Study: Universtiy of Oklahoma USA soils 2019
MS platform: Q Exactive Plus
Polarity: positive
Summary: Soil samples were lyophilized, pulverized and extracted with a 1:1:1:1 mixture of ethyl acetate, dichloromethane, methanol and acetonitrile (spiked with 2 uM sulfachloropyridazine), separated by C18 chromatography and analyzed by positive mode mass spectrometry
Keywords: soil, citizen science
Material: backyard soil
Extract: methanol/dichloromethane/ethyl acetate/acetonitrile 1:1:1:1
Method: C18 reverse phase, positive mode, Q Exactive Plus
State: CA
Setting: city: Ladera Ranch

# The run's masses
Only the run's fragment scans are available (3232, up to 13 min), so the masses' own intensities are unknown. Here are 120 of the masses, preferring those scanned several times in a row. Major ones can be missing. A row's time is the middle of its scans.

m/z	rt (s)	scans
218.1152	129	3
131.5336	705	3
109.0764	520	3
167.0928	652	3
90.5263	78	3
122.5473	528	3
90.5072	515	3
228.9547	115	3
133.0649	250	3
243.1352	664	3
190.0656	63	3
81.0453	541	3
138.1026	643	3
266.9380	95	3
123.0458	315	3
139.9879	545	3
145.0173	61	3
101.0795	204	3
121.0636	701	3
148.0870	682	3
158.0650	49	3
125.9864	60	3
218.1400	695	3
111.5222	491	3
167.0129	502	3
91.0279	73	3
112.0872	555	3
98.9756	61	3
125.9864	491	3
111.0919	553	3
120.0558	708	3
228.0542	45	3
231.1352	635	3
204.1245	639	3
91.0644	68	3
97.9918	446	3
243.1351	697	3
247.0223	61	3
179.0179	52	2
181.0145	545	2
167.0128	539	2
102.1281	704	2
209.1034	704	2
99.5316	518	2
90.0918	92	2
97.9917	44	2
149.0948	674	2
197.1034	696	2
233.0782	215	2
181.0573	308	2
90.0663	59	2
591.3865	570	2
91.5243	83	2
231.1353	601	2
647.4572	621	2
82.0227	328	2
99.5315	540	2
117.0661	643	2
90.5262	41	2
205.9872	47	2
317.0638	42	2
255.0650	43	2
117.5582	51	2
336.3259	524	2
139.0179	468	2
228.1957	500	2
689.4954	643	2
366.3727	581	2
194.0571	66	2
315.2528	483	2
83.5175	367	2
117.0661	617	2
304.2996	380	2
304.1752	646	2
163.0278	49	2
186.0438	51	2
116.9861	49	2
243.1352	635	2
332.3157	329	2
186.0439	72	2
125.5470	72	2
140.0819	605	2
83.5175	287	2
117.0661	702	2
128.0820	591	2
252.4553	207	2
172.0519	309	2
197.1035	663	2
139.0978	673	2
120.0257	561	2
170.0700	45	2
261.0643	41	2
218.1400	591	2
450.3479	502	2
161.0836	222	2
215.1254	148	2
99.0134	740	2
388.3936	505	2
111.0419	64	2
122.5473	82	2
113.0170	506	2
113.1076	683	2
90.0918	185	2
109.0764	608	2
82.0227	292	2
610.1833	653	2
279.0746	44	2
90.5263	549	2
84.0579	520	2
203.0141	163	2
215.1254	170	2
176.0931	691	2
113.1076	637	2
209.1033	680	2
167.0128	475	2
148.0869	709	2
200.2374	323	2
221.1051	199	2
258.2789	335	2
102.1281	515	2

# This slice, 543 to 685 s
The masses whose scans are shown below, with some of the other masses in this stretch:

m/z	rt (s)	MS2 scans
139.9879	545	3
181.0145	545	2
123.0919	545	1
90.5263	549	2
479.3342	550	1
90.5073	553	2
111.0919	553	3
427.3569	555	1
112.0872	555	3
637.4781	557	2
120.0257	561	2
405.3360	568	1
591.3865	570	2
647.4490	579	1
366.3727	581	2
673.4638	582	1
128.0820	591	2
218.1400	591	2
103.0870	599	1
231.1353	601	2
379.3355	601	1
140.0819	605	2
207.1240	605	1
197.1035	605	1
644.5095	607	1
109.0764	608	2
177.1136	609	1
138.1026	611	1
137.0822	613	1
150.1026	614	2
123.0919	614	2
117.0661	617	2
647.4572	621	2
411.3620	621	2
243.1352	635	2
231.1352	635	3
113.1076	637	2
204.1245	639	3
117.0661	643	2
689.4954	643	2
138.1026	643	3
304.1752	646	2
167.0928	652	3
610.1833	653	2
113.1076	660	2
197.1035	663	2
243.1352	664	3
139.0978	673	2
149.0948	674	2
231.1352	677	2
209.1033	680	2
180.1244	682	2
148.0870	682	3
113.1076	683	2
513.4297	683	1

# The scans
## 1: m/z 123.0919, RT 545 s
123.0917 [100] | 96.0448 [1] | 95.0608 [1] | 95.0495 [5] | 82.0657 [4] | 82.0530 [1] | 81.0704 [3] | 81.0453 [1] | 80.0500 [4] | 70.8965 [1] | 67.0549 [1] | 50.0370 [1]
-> The ion is C7H11N2+. Confidence 0.99.

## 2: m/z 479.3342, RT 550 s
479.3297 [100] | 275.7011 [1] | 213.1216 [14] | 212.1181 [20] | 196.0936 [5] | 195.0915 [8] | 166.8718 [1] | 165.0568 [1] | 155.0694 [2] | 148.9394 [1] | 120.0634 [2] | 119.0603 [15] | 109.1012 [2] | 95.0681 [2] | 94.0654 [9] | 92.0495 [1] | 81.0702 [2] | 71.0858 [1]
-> Small ions: 119.0603 C7H7N2+, 109.1012 C8H13+, 94.0654 C6H8N+, 81.0702 C6H9+, 71.0858 C5H11+.

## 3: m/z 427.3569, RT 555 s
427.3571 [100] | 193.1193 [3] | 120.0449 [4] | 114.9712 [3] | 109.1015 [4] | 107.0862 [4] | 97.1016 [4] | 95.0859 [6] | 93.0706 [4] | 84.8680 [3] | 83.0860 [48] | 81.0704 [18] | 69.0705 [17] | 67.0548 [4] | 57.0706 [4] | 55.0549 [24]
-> Ion C29H47O2+, likely [M+H]+ of C29H46O2; structure open. Confidence 0.90. Class: Steroids and steroid derivatives.
Possible structures for C29H46O2 [M+H]+ (probability):
7-Oxostigmasterol, CCC(C=CC(C)C1CCC2C3C(=O)C=C4CC(O)CCC4(C)C3CCC12C)C(C)C, p=0.23
6-Hydroxystigmasta-4,22-dien-3-one, CCC(C=CC(C)C1CCC2C3CC(O)C4=CC(=O)CCC4(C)C3CCC12C)C(C)C, p=0.17
CCC(C=CC(C)C1CCC2C3CC(=O)C4CC5OC5CC4(C)C3CCC12C)C(C)C, p=0.13
CCC(C=CC(C)C1CCC2C3CC=C4CC(O)CC(=O)C4(C)C3CCC12C)C(C)C, p=0.08
not listed, p=0.39

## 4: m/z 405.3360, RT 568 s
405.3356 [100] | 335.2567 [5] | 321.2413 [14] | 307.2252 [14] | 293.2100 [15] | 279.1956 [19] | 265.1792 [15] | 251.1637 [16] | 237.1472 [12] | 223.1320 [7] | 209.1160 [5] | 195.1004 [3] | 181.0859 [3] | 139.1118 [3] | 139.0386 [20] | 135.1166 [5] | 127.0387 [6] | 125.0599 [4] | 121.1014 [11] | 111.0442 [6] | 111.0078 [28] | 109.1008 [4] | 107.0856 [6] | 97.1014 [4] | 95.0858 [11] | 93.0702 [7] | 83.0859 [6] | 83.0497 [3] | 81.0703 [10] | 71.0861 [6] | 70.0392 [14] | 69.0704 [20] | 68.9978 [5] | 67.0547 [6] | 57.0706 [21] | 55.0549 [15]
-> Best ion formula, uncertain: C26H45O3+. Confidence 0.69.

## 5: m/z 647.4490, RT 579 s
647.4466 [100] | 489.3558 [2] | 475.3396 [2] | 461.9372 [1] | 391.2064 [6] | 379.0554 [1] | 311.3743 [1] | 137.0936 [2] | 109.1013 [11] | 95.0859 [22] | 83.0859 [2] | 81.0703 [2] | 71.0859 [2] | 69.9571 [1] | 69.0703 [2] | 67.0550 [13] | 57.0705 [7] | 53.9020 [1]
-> Best ion formula, uncertain: C36H64NaO8+. Confidence 0.70.

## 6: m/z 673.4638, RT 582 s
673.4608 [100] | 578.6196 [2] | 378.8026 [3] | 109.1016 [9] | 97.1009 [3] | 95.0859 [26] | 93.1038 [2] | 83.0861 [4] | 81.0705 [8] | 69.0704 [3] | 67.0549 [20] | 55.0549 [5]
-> Tentative formulas, best first: C38H66NaO8+ 0.11; C35H65N2O10+ 0.08. Small ions: 109.1016 C8H13+, 95.0859 C7H11+, 81.0705 C6H9+, 67.0549 C5H7+, 55.0549 C4H7+.

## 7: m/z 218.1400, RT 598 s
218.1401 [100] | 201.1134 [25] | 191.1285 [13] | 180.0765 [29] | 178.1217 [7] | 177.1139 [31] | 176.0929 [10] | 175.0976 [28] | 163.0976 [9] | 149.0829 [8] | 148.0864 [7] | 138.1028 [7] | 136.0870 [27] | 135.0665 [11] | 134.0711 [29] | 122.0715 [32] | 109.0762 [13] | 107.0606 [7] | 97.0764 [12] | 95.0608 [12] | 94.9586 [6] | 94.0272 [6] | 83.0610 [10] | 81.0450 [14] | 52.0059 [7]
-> Best ion formula, uncertain: C11H16N5+. Confidence 0.54.

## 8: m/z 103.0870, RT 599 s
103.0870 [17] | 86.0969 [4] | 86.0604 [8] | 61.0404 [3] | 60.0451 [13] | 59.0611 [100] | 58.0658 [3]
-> Ion C4H11N2O+, likely [M+H]+ of C4H10N2O; structure open. Confidence 0.92.
Possible structures for C4H10N2O [M+H]+ (probability):
2,5-dimethyl-1,3,4-oxadiazolidine, CC1NNC(C)O1, p=0.09
3,5-dimethyl-1,2,4-oxadiazolidine, CC1NOC(C)N1, p=0.03
not listed, p=0.88

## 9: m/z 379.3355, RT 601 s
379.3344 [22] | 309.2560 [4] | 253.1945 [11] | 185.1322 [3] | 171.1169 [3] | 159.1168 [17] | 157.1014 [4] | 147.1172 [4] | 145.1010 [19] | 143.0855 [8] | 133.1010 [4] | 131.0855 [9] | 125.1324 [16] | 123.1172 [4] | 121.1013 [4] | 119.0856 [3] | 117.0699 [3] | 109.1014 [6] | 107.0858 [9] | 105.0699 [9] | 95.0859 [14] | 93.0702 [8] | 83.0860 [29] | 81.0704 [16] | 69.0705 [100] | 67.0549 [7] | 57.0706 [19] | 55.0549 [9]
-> The ion is C28H43+. Confidence 1.00. Class: Steroids and steroid derivatives.
Possible structures (probability):
Ergosterol, CC(C)C(C)C=CC(C)C1CCC2C3=CC=C4CC(O)CCC4(C)C3CCC21C as [M+H-H2O]+, p=0.26
CC(C)C(C)C=CC(C)C1CCC2C3C(O)C=C4CC(O)CCC4(C)C3CCC12C as [M+H-2H2O]+, p=0.08
CC1=C(C=CC2=CCCC3(C)C2CCC3C(C)C=CC(C)C(C)C)CC(O)CC1 as [M+H-H2O]+, p=0.04
ergosta-7,22-diene-3beta,6beta-diol, CC(C)C(C)C=CC(C)C1CCC2C3=CC(O)C4CC(O)CCC4(C)C3CCC21C as [M+H-2H2O]+, p=0.03
not listed, p=0.59

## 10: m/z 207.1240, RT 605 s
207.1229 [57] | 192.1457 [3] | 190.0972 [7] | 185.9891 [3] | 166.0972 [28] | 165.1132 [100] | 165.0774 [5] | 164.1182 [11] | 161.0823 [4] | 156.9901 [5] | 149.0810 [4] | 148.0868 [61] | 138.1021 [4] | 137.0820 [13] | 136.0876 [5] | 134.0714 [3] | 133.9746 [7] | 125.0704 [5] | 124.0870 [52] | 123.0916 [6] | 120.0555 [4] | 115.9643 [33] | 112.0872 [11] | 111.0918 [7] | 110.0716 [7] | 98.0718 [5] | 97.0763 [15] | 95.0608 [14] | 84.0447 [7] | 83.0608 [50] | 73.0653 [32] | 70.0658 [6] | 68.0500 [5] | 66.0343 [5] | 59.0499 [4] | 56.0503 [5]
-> C10H11N3O, [M+NH4]+: CC1CC=NN1C(=O)c1cccnc1 or an isomer (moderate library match). Could also be Azolimine (Cn1c(O)cn(-c2ccccc2)c1=N). Class: Organoheterocyclic compounds > Pyridines and derivatives.

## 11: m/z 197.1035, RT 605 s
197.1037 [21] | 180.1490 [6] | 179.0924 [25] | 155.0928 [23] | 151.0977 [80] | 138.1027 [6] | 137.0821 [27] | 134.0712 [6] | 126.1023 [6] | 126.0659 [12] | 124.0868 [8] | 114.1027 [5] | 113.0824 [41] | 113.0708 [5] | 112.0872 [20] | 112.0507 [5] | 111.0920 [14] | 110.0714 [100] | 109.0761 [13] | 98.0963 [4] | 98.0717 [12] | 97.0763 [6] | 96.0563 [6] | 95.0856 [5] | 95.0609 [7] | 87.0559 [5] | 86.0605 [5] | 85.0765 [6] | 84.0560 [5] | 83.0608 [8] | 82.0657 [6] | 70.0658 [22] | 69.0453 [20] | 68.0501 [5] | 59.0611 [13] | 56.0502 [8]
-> Best ion formula, uncertain: C8H13N4O2+. Confidence 0.77.

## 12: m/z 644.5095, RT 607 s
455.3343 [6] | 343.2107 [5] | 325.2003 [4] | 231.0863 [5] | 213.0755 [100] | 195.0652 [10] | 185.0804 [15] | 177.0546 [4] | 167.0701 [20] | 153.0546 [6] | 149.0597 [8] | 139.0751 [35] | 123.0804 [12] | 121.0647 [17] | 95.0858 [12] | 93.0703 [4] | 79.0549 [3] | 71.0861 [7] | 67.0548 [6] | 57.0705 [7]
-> Ion C36H70NO8+, likely [M+NH4]+ of C36H66O8; structure open. Confidence 0.96.

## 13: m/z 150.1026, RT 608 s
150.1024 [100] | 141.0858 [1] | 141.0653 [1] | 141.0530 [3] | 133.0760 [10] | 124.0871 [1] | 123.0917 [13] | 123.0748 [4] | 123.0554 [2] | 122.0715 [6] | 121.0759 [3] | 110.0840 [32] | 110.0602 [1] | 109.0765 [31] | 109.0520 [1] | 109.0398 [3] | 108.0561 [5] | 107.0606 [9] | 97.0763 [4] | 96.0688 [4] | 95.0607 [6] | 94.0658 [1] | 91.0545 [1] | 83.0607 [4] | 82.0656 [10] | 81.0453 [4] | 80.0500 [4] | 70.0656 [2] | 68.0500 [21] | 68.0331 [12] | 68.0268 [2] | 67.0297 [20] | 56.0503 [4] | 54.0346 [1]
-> The ion is C8H12N3+. Confidence 0.97.

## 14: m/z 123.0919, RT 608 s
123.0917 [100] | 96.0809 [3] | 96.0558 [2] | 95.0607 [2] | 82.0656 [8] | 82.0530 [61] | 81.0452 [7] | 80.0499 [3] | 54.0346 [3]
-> Ion C7H11N2+, likely [M+H]+ of C7H10N2; structure open. Confidence 0.95.

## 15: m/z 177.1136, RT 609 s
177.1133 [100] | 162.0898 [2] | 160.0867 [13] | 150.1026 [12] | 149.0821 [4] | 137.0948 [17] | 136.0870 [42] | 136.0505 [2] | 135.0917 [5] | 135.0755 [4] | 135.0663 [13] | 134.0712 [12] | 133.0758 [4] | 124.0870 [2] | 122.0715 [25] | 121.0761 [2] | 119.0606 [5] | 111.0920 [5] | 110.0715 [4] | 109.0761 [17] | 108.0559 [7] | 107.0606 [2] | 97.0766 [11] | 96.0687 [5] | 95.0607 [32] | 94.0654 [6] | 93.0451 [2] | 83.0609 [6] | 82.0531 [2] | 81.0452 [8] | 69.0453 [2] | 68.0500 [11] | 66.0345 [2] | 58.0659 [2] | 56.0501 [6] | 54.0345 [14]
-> The ion is C9H13N4+. Confidence 1.00.

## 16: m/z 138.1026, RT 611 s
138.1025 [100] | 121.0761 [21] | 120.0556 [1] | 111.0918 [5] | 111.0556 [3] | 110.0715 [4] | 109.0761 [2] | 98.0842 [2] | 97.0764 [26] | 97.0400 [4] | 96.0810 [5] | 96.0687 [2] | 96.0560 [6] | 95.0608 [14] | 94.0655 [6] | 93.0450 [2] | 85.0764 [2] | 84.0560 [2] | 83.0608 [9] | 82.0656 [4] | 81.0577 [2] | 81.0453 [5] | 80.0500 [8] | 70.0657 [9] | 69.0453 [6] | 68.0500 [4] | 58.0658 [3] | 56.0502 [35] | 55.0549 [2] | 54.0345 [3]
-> The ion is C7H12N3+. Confidence 1.00.

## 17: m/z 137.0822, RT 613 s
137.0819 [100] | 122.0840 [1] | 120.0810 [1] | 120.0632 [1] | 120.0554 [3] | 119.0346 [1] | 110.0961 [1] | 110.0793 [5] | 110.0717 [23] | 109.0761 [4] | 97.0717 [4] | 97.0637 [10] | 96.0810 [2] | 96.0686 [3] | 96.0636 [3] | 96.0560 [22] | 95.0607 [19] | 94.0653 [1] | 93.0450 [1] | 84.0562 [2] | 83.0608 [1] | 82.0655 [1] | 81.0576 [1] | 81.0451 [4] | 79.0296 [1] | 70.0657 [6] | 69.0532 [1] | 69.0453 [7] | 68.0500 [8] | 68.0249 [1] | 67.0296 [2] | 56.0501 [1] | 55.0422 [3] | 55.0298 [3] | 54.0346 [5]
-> The ion is C6H9N4+. Confidence 1.00.

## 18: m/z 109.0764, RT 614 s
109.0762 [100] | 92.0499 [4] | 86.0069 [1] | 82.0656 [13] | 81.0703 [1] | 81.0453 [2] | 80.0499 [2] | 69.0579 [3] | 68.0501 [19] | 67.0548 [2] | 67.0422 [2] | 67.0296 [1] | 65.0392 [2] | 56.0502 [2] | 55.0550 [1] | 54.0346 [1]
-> The ion is C6H9N2+. Confidence 1.00. Class: Organonitrogen compounds.

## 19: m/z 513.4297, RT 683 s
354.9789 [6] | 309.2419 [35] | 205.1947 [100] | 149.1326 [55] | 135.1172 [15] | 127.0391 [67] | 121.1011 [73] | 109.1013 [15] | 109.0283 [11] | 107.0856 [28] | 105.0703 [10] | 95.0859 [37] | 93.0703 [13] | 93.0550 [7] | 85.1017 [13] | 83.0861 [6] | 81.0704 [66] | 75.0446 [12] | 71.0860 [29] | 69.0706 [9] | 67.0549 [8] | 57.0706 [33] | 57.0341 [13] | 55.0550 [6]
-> Tentative formulas, best first: C34H57O3+ 0.81. If right, neutral C34H56O3, [M+H]+. Small ions: 149.1326 C11H17+, 121.1011 C9H13+, 95.0859 C7H11+, 81.0704 C6H9+, 57.0706 C4H9+.

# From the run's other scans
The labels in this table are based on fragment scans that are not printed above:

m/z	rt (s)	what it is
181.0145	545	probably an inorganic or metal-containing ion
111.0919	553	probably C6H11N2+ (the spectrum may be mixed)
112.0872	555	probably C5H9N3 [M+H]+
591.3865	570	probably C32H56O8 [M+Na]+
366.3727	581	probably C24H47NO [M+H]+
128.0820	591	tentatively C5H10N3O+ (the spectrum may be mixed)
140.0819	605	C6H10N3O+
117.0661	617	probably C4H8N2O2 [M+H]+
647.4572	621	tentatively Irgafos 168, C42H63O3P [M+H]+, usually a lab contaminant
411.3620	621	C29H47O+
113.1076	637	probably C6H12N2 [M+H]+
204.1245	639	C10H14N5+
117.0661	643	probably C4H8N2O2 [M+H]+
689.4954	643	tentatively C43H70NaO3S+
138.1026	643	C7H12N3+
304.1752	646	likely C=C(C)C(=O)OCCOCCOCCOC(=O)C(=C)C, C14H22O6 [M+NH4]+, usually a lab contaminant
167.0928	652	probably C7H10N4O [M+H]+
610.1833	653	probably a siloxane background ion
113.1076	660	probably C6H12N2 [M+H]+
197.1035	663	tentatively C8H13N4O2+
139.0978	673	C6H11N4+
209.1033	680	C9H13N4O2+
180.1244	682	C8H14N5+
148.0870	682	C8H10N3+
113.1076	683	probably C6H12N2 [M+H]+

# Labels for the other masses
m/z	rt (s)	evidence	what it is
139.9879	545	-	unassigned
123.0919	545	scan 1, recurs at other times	C7H11N2+ (perhaps background, or a peak's tail)
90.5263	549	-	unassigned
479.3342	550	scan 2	unassigned
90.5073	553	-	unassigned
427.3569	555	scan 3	probably C29H46O2 [M+H]+
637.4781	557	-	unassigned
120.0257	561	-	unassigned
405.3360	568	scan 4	tentatively C26H45O3+
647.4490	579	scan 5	tentatively C36H64NaO8+
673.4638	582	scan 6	unassigned
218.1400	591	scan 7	tentatively C11H16N5+
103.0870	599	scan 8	probably C4H10N2O [M+H]+
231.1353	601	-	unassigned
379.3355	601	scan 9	C28H43+
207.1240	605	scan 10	tentatively CC1CC=NN1C(=O)c1cccnc1 or an isomer, C10H11N3O [M+NH4]+
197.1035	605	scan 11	tentatively C8H13N4O2+
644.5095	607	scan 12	probably C36H66O8 [M+NH4]+
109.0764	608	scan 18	C6H9N2+
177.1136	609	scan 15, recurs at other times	C9H13N4+ (perhaps background, or a peak's tail)
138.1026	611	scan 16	C7H12N3+
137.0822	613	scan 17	C6H9N4+
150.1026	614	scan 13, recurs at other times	C8H12N3+ (perhaps background, or a peak's tail)
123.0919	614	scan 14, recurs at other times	probably C7H10N2 [M+H]+ (perhaps background, or a peak's tail)
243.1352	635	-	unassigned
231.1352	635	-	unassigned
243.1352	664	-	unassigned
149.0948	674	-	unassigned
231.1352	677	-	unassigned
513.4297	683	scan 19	unassigned